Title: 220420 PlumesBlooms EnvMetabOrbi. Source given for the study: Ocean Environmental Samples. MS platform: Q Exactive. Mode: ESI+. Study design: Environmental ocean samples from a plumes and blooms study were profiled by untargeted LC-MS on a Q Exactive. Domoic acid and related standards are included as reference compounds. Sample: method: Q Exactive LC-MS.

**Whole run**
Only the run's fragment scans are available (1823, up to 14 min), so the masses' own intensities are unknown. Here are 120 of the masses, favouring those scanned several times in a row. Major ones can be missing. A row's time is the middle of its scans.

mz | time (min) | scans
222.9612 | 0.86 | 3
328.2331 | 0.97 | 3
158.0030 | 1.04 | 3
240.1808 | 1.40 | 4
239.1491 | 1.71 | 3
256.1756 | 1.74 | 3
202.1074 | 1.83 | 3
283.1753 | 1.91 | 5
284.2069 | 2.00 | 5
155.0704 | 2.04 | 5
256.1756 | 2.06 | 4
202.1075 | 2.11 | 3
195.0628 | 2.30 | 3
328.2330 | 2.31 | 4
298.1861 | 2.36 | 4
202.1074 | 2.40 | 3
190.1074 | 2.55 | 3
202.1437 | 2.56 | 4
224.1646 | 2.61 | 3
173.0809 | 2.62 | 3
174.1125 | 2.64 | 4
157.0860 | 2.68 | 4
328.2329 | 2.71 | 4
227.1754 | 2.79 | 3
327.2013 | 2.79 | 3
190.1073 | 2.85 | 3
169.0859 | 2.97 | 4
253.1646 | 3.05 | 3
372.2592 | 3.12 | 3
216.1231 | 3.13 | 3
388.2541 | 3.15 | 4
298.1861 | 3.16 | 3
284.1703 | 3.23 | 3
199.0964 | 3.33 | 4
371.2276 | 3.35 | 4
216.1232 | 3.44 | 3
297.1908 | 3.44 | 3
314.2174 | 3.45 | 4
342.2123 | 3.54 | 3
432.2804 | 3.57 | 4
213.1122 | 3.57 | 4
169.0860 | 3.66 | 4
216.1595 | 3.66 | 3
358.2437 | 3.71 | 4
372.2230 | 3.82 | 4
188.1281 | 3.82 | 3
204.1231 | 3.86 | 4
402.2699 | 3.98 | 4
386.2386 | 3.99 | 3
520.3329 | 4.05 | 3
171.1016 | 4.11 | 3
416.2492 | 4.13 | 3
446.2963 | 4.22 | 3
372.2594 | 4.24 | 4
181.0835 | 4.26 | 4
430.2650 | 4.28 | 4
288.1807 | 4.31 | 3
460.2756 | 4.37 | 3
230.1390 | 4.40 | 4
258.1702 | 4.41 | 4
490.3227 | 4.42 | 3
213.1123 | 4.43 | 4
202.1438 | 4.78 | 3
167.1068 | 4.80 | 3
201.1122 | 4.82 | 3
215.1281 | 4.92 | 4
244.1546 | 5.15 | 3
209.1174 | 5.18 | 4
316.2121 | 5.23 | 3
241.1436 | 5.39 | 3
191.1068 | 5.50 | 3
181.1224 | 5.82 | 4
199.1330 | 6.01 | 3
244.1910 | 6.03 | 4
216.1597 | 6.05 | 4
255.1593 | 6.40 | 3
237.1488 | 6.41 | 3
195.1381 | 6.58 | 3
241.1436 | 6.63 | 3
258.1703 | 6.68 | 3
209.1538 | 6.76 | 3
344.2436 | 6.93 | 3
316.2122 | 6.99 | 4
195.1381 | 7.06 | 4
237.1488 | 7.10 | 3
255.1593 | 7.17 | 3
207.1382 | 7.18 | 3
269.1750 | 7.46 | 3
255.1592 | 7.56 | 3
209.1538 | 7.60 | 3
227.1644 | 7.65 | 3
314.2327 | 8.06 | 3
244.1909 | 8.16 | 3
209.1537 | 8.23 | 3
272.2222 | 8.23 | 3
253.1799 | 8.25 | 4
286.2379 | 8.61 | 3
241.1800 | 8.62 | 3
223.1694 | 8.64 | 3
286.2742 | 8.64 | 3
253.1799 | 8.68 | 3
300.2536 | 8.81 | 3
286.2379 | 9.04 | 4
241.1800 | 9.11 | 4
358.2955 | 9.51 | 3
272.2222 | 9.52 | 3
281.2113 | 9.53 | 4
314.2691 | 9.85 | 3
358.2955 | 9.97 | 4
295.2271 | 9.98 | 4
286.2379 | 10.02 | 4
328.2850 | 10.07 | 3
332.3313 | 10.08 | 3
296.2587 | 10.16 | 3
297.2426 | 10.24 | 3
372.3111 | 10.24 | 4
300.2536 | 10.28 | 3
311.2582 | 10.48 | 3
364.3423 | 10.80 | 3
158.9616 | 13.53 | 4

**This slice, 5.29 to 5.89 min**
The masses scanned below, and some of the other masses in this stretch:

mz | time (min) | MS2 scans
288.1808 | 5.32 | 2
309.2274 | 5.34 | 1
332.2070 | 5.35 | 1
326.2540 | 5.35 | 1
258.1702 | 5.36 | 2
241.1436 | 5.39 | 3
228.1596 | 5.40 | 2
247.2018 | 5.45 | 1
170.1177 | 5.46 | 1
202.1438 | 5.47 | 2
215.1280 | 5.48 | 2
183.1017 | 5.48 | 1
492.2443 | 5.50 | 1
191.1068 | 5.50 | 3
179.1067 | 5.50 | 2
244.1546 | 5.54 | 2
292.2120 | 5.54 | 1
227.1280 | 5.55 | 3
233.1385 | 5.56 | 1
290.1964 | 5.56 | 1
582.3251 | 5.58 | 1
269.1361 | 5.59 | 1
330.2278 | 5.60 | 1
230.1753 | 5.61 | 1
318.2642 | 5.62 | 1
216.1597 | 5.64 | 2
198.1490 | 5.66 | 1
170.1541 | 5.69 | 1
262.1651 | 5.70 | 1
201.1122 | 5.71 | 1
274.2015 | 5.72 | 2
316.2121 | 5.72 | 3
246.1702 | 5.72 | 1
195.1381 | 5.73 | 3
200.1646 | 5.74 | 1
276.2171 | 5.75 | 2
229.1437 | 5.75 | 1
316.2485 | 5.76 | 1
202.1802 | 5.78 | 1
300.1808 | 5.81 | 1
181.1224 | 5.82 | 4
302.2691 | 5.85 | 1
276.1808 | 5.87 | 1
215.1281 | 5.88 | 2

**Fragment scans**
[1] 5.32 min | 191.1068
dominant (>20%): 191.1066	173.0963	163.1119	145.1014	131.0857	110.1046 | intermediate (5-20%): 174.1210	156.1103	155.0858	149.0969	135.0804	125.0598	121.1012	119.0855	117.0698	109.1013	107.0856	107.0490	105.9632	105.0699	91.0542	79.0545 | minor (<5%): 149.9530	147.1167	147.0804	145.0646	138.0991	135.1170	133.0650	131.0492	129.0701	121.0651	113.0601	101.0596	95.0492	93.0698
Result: Composition C12H15O2+; not identified further. Confidence 1.00.
Fragment ions:
79.0545 = C6H7+
91.0542 = C7H7+
93.0698 = C7H9+ (loss of C5H6O2)
95.0492 = C6H7O+ (loss of C6H8O)
101.0596 = C5H9O2+ (loss of C7H6)
105.0699 = C8H9+ (loss of C4H6O2)
107.0490 = C7H7O+ (loss of C5H8O)
107.0856 = C8H11+ (loss of C4H4O2)
109.1013 = C8H13+ (loss of C4H2O2)
113.0601 = C6H9O2+ (loss of C6H6)
117.0698 = C9H9+ (loss of C3H6O2)
119.0855 = C9H11+ (loss of C3H4O2)
121.0651 = C8H9O+ (loss of C4H6O)
125.0598 = C7H9O2+ (loss of C5H6)
129.0701 = C10H9+ (loss of C2H6O2)
131.0492 = C9H7O+ (loss of C3H8O)
131.0857 = C10H11+ (loss of C2H4O2)
133.0650 = C9H9O+ (loss of C3H6O)
135.0804 = C9H11O+ (loss of C3H4O)
135.1170 = C10H15+ (loss of C2O2)
145.0646 = C10H9O+ (loss of C2H6O)
145.1014 = C11H13+ (loss of CH2O2)
147.0804 = C10H11O+ (loss of C2H4O)
147.1167 = C11H15+ (loss of CO2)
149.0969 = C10H13O+ (loss of C2H2O)
155.0858 = C12H11+ (loss of 2 H2O)
163.1119 = C11H15O+ (loss of CO)
173.0963 = C12H13O+ (loss of H2O)
191.1066 = C12H15O2+ (precursor)

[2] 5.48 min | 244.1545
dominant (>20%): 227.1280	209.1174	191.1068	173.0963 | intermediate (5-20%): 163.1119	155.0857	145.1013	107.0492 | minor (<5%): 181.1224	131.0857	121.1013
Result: Composition C12H22NO4+; not identified further. Confidence 1.00.
Fragment ions:
107.0492 = C7H7O+
131.0857 = C10H11+
145.1013 = C11H13+
155.0857 = C12H11+
163.1119 = C11H15O+
173.0963 = C12H13O+
181.1224 = C11H17O2+ (loss of CH5NO2)
191.1068 = C12H15O2+ (loss of 2 H2O + NH3)
209.1174 = C12H17O3+ (loss of H2O + NH3)
227.1280 = C12H19O4+ (loss of NH3)

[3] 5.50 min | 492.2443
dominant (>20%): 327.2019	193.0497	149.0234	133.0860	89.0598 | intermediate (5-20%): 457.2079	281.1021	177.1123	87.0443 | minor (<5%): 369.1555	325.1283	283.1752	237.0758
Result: C22H38NO11+; most likely C22H34O11 as [M+NH4]+. No structure assigned. Confidence 0.98. Likely class: Benzene and substituted derivatives.
Ranked candidates for C22H34O11 [M+NH4]+:
O=C(O)c1ccccc1C(=O)OCCOCCOCCOCCOCCOCCOCCO (in silico), p=0.13
none of these, p=0.87
Fragment ions:
87.0443 = C4H7O2+
89.0598 = C4H9O2+
149.0234 = C8H5O3+
177.1123 = C8H17O4+
193.0497 = C10H9O4+
283.1752 = C12H27O7+
327.2019 = C14H31O8+
457.2079 = C22H33O10+ (loss of H2O + NH3)

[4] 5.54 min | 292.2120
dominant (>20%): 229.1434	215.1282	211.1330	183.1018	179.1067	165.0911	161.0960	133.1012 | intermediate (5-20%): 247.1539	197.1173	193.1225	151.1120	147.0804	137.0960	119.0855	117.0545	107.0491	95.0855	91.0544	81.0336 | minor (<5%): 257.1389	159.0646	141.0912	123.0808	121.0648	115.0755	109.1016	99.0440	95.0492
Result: Composition C14H30NO5+; not identified further. Another ion of the same compound would help confirm this. Confidence 0.95.
Fragment ions:
81.0336 = C5H5O+
91.0544 = C7H7+
95.0855 = C7H11+
107.0491 = C7H7O+
117.0545 = C5H9O3+
119.0855 = C9H11+
137.0960 = C9H13O+
147.0804 = C10H11O+
151.1120 = C10H15O+
159.0646 = C7H11O4+
161.0960 = C11H13O+
179.1067 = C11H15O2+
193.1225 = C12H17O2+
197.1173 = C11H17O3+
211.1330 = C12H19O3+
215.1282 = C11H19O4+
229.1434 = C12H21O4+
247.1539 = C12H23O5+ (loss of C2H7N)

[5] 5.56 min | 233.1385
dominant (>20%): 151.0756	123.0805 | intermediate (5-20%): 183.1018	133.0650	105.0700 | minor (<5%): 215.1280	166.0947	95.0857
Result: C11H21O5+; most likely C11H20O5 as [M+H]+. No structure assigned. Confidence 0.98.
Fragment ions:
95.0857 = C7H11+
105.0700 = C8H9+
123.0805 = C8H11O+
133.0650 = C9H9O+
151.0756 = C9H11O2+
183.1018 = C10H15O3+

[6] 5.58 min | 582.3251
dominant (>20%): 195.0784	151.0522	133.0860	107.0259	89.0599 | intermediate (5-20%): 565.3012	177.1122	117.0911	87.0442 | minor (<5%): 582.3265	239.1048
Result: C24H53ClNO12+; most likely C24H49ClO12 as [M+NH4]+. No structure assigned. Confidence 0.95. Likely class: Organooxygen compounds.
Ranked candidates for C24H49ClO12 [M+NH4]+:
OCCOCCOCCOCCOCCOCCOCCOCCOCCOCCOCCOCCCl, p=0.47
none of these, p=0.53
Fragment ions:
87.0442 = C4H7O2+
89.0599 = C4H9O2+
107.0259 = C4H8ClO+
117.0911 = C6H13O2+
151.0522 = C6H12ClO2+
177.1122 = C8H17O4+
195.0784 = C8H16ClO3+
239.1048 = C10H20ClO4+
582.3265 = C24H53ClNO12+ (precursor)

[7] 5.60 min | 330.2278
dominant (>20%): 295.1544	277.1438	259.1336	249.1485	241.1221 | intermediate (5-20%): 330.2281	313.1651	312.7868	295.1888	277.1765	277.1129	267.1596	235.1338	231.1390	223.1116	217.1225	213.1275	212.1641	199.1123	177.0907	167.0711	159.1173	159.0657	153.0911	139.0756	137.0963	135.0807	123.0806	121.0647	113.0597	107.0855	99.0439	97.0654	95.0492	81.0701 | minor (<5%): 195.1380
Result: Tentative composition C17H32NO5+. The call may need more than this one scan. Some main peaks are unassigned, so the spectrum may be mixed.

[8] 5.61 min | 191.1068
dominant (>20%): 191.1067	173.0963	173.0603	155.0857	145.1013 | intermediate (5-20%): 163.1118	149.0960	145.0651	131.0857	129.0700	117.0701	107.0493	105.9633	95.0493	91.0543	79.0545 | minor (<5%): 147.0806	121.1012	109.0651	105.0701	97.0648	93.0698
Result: Composition C12H15O2+; not identified further. Confidence 1.00.
Fragment ions:
79.0545 = C6H7+
91.0543 = C7H7+
95.0493 = C6H7O+ (loss of C6H8O)
105.0701 = C8H9+ (loss of C4H6O2)
107.0493 = C7H7O+ (loss of C5H8O)
117.0701 = C9H9+ (loss of C3H6O2)
129.0700 = C10H9+ (loss of C2H6O2)
131.0857 = C10H11+ (loss of C2H4O2)
145.0651 = C10H9O+ (loss of C2H6O)
145.1013 = C11H13+ (loss of CH2O2)
149.0960 = C10H13O+ (loss of C2H2O)
155.0857 = C12H11+ (loss of 2 H2O)
163.1118 = C11H15O+ (loss of CO)
173.0963 = C12H13O+ (loss of H2O)
191.1067 = C12H15O2+ (precursor)

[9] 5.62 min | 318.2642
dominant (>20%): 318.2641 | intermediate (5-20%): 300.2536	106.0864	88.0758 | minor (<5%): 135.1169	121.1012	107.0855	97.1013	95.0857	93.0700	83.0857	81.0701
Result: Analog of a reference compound (O=C(CCCCCCCCCO)N(CCO)CCO); mass difference +42.0470, +C3H6. 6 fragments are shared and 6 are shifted. So [M+H]+ of C17H35NO4. Reads as C3H6 more (longer chain). Treat the relationship as a lead only.
Fragment ions:
81.0701 = C6H9+
83.0857 = C6H11+
88.0758 = C4H10NO+
93.0700 = C7H9+
95.0857 = C7H11+
97.1013 = C7H13+
106.0864 = C4H12NO2+
107.0855 = C8H11+
135.1169 = C10H15+
300.2536 = C17H34NO3+ (loss of H2O)
318.2641 = C17H36NO4+ (precursor)

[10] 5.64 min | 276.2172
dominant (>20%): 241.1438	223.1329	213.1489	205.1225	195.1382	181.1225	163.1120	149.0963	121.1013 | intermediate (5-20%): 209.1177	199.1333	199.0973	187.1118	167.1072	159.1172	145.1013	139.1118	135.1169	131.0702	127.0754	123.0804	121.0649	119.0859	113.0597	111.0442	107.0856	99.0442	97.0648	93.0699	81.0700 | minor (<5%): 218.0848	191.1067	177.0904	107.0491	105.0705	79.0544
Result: Tentative composition C14H30NO4+. Confidence 0.66.
Fragment ions:
79.0544 = C6H7+
81.0700 = C6H9+
93.0699 = C7H9+
97.0648 = C6H9O+
99.0442 = C5H7O2+
105.0705 = C8H9+
107.0491 = C7H7O+
107.0856 = C8H11+
111.0442 = C6H7O2+
113.0597 = C6H9O2+
119.0859 = C9H11+
121.0649 = C8H9O+
123.0804 = C8H11O+
127.0754 = C7H11O2+
131.0702 = C6H11O3+
135.1169 = C10H15+
139.1118 = C9H15O+
145.1013 = C11H13+
149.0963 = C10H13O+
159.1172 = C12H15+
163.1120 = C11H15O+
181.1225 = C11H17O2+
195.1382 = C12H19O2+
199.1333 = C11H19O3+
213.1489 = C12H21O3+

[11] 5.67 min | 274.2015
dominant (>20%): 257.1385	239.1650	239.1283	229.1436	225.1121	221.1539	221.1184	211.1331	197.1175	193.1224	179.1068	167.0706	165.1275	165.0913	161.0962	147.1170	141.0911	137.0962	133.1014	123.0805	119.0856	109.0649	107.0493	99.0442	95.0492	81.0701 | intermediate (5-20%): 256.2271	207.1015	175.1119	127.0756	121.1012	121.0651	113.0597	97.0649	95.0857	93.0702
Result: C14H28NO4+; most likely C14H24O4 as [M+NH4]+. No structure assigned. Confidence 0.88.
Fragment ions:
81.0701 = C6H9+
93.0702 = C7H9+
95.0492 = C6H7O+
95.0857 = C7H11+
97.0649 = C6H9O+
99.0442 = C5H7O2+
107.0493 = C7H7O+
109.0649 = C7H9O+
113.0597 = C6H9O2+
119.0856 = C9H11+
121.0651 = C8H9O+
123.0805 = C8H11O+
127.0756 = C7H11O2+
137.0962 = C9H13O+
141.0911 = C8H13O2+
147.1170 = C11H15+
161.0962 = C11H13O+
165.1275 = C11H17O+
175.1119 = C12H15O+
179.1068 = C11H15O2+
193.1224 = C12H17O2+
197.1175 = C11H17O3+
211.1331 = C12H19O3+
221.1539 = C14H21O2+ (loss of 2 H2O + NH3)
229.1436 = C12H21O4+ (loss of C2H7N)
239.1650 = C14H23O3+ (loss of H2O + NH3)

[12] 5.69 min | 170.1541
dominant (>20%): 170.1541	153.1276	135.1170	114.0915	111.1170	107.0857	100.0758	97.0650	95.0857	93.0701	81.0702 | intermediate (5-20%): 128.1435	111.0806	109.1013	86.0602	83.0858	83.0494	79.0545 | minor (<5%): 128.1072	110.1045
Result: Composition C10H20NO+; not identified further. Confidence 1.00.
Fragment ions:
79.0545 = C6H7+
81.0702 = C6H9+ (loss of C4H11NO)
83.0494 = C5H7O+ (loss of C5H13N)
83.0858 = C6H11+ (loss of C4H9NO)
86.0602 = C4H8NO+ (loss of C6H12)
93.0701 = C7H9+
95.0857 = C7H11+ (loss of C3H9NO)
97.0650 = C6H9O+ (loss of C4H11N)
100.0758 = C5H10NO+ (loss of C5H10)
107.0857 = C8H11+
109.1013 = C8H13+ (loss of C2H7NO)
111.0806 = C7H11O+ (loss of C3H9N)
111.1170 = C8H15+ (loss of C2H5NO)
114.0915 = C6H12NO+ (loss of C4H8)
128.1435 = C8H18N+ (loss of C2H2O)
135.1170 = C10H15+ (loss of H2O + NH3)
153.1276 = C10H17O+ (loss of NH3)
170.1541 = C10H20NO+ (precursor)

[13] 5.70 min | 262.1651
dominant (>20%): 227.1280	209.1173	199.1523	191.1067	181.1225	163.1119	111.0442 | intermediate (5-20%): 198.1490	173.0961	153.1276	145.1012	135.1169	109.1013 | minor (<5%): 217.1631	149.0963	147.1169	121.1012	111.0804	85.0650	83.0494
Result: C12H24NO5+; most likely C12H20O5 as [M+NH4]+. No structure assigned. Confidence 0.96.
Fragment ions:
85.0650 = C5H9O+
109.1013 = C8H13+
111.0442 = C6H7O2+
111.0804 = C7H11O+
135.1169 = C10H15+
145.1012 = C11H13+
147.1169 = C11H15+
153.1276 = C10H17O+
163.1119 = C11H15O+
173.0961 = C12H13O+
181.1225 = C11H17O2+
191.1067 = C12H15O2+
198.1490 = C11H20NO2+ (loss of CH2O2 + H2O)
209.1173 = C12H17O3+ (loss of 2 H2O + NH3)
227.1280 = C12H19O4+ (loss of H2O + NH3)

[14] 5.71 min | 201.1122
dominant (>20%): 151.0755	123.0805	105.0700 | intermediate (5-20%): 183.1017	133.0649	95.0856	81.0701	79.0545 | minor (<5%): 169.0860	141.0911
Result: Composition C10H17O4+; not identified further. Confidence 1.00.
Fragment ions:
79.0545 = C6H7+
81.0701 = C6H9+
95.0856 = C7H11+
105.0700 = C8H9+
123.0805 = C8H11O+ (loss of C2H6O3)
133.0649 = C9H9O+
151.0755 = C9H11O2+
183.1017 = C10H15O3+ (loss of H2O)

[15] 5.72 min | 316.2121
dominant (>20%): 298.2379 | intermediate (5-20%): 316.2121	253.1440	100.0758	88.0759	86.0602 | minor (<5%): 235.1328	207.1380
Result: Tentative composition C16H30NO5+. Some main peaks are unassigned, so the spectrum may be mixed.

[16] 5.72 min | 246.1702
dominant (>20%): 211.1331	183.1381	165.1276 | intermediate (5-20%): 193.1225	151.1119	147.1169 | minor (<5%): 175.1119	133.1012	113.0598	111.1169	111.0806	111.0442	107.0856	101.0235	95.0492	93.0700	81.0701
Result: C12H24NO4+; most likely C12H20O4 as [M+NH4]+. No structure assigned. Confidence 0.99.
Fragment ions:
107.0856 = C8H11+
111.0806 = C7H11O+
147.1169 = C11H15+
151.1119 = C10H15O+
165.1276 = C11H17O+
175.1119 = C12H15O+
183.1381 = C11H19O2+ (loss of CH5NO2)
193.1225 = C12H17O2+ (loss of 2 H2O + NH3)
211.1331 = C12H19O3+ (loss of H2O + NH3)

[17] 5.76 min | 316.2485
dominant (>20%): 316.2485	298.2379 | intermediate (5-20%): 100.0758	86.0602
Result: Composition C17H34NO4+; not identified further. Confidence 0.99.
Fragment ions:
86.0602 = C4H8NO+
100.0758 = C5H10NO+
298.2379 = C17H32NO3+ (loss of H2O)
316.2485 = C17H34NO4+ (precursor)

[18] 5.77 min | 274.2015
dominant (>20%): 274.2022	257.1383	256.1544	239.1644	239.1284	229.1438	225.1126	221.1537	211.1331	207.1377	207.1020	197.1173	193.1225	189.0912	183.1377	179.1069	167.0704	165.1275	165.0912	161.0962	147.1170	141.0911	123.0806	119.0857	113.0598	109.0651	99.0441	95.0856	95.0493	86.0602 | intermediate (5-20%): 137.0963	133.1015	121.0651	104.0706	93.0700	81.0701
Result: Tentative composition C14H28NO4+. Confidence 0.85.
Fragment ions:
81.0701 = C6H9+
86.0602 = C4H8NO+
93.0700 = C7H9+
95.0493 = C6H7O+
95.0856 = C7H11+
99.0441 = C5H7O2+
104.0706 = C4H10NO2+
109.0651 = C7H9O+
113.0598 = C6H9O2+
119.0857 = C9H11+
121.0651 = C8H9O+
123.0806 = C8H11O+
137.0963 = C9H13O+
141.0911 = C8H13O2+
147.1170 = C11H15+
161.0962 = C11H13O+
165.1275 = C11H17O+
179.1069 = C11H15O2+
183.1377 = C11H19O2+ (loss of C3H9NO2)
193.1225 = C12H17O2+
197.1173 = C11H17O3+
207.1377 = C13H19O2+
211.1331 = C12H19O3+
221.1537 = C14H21O2+ (loss of 2 H2O + NH3)
229.1438 = C12H21O4+ (loss of C2H7N)
239.1644 = C14H23O3+ (loss of H2O + NH3)
274.2022 = C14H28NO4+ (precursor)

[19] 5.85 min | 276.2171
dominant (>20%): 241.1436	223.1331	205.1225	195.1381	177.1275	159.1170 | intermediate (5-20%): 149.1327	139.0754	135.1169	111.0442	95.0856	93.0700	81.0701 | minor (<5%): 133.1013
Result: Tentative composition C14H30NO4+. The call may need more than this one scan. Confidence 0.75.
Fragment ions:
81.0701 = C6H9+
93.0700 = C7H9+
95.0856 = C7H11+
111.0442 = C6H7O2+
135.1169 = C10H15+
139.0754 = C8H11O2+
149.1327 = C11H17+
159.1170 = C12H15+
177.1275 = C12H17O+
195.1381 = C12H19O2+

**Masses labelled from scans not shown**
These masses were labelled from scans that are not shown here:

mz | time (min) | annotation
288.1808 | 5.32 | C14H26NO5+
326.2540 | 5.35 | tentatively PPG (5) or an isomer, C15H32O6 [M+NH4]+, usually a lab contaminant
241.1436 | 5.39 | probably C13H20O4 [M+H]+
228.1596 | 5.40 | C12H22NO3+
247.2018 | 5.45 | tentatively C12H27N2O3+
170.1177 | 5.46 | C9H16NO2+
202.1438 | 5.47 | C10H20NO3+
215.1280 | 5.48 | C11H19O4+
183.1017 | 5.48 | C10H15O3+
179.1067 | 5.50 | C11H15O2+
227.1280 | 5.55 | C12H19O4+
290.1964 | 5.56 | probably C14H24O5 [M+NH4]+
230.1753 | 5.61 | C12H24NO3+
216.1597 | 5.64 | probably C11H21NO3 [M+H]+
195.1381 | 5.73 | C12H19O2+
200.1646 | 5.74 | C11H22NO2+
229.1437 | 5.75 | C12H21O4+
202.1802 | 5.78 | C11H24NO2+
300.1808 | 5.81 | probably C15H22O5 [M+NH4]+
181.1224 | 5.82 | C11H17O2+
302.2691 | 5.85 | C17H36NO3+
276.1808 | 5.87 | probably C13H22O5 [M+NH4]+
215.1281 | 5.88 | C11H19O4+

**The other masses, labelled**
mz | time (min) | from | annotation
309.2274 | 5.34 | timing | probably [M+H]+ of the molecule that gives 326.2540 (tentatively PPG (5) or an isomer), usually a lab contaminant
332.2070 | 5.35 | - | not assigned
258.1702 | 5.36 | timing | probably [M+NH4]+ of the molecule that gives 241.1436 (C13H20O4)
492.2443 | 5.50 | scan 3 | probably C22H34O11 [M+NH4]+
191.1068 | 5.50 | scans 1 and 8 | C12H15O2+
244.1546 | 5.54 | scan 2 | C12H22NO4+
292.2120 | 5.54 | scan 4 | probably C14H30NO5+
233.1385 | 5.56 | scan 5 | probably C11H20O5 [M+H]+
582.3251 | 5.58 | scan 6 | probably C24H49ClO12 [M+NH4]+, in a PEG-type series, so probably a contaminant
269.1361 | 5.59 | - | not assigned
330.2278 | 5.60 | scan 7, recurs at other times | tentatively C17H32NO5+ (the spectrum may be mixed) (perhaps background, or a peak's tail)
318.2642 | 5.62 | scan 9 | probably C17H35NO4 [M+H]+
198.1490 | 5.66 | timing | probably [M+H-H2O]+ of the molecule that gives 216.1597 (C11H21NO3)
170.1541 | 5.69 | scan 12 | C10H20NO+
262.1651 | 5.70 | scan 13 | probably C12H20O5 [M+NH4]+
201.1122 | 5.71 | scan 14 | C10H17O4+
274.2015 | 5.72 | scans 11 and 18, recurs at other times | probably C14H24O4 [M+NH4]+ (perhaps background, or a peak's tail)
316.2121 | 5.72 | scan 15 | tentatively C16H30NO5+ (the spectrum may be mixed)
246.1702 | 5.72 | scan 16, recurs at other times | probably C12H20O4 [M+NH4]+ (perhaps background, or a peak's tail)
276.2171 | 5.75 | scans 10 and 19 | tentatively C14H30NO4+
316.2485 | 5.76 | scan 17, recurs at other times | C17H34NO4+ (perhaps background, or a peak's tail)

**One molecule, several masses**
- At 5.35 min, 2 masses probably come from one molecule, tentatively PPG (5) or an isomer (C15H32O6), usually a lab contaminant: 326.2540 [M+NH4]+ and 309.2274 [M+H]+.
- At 5.39 min, 2 masses probably come from one molecule, C13H20O4: 241.1436 [M+H]+ and 258.1702 [M+NH4]+.
- At 5.64 min, 2 masses probably come from one molecule, C11H21NO3: 216.1597 [M+H]+ and 198.1490 [M+H-H2O]+.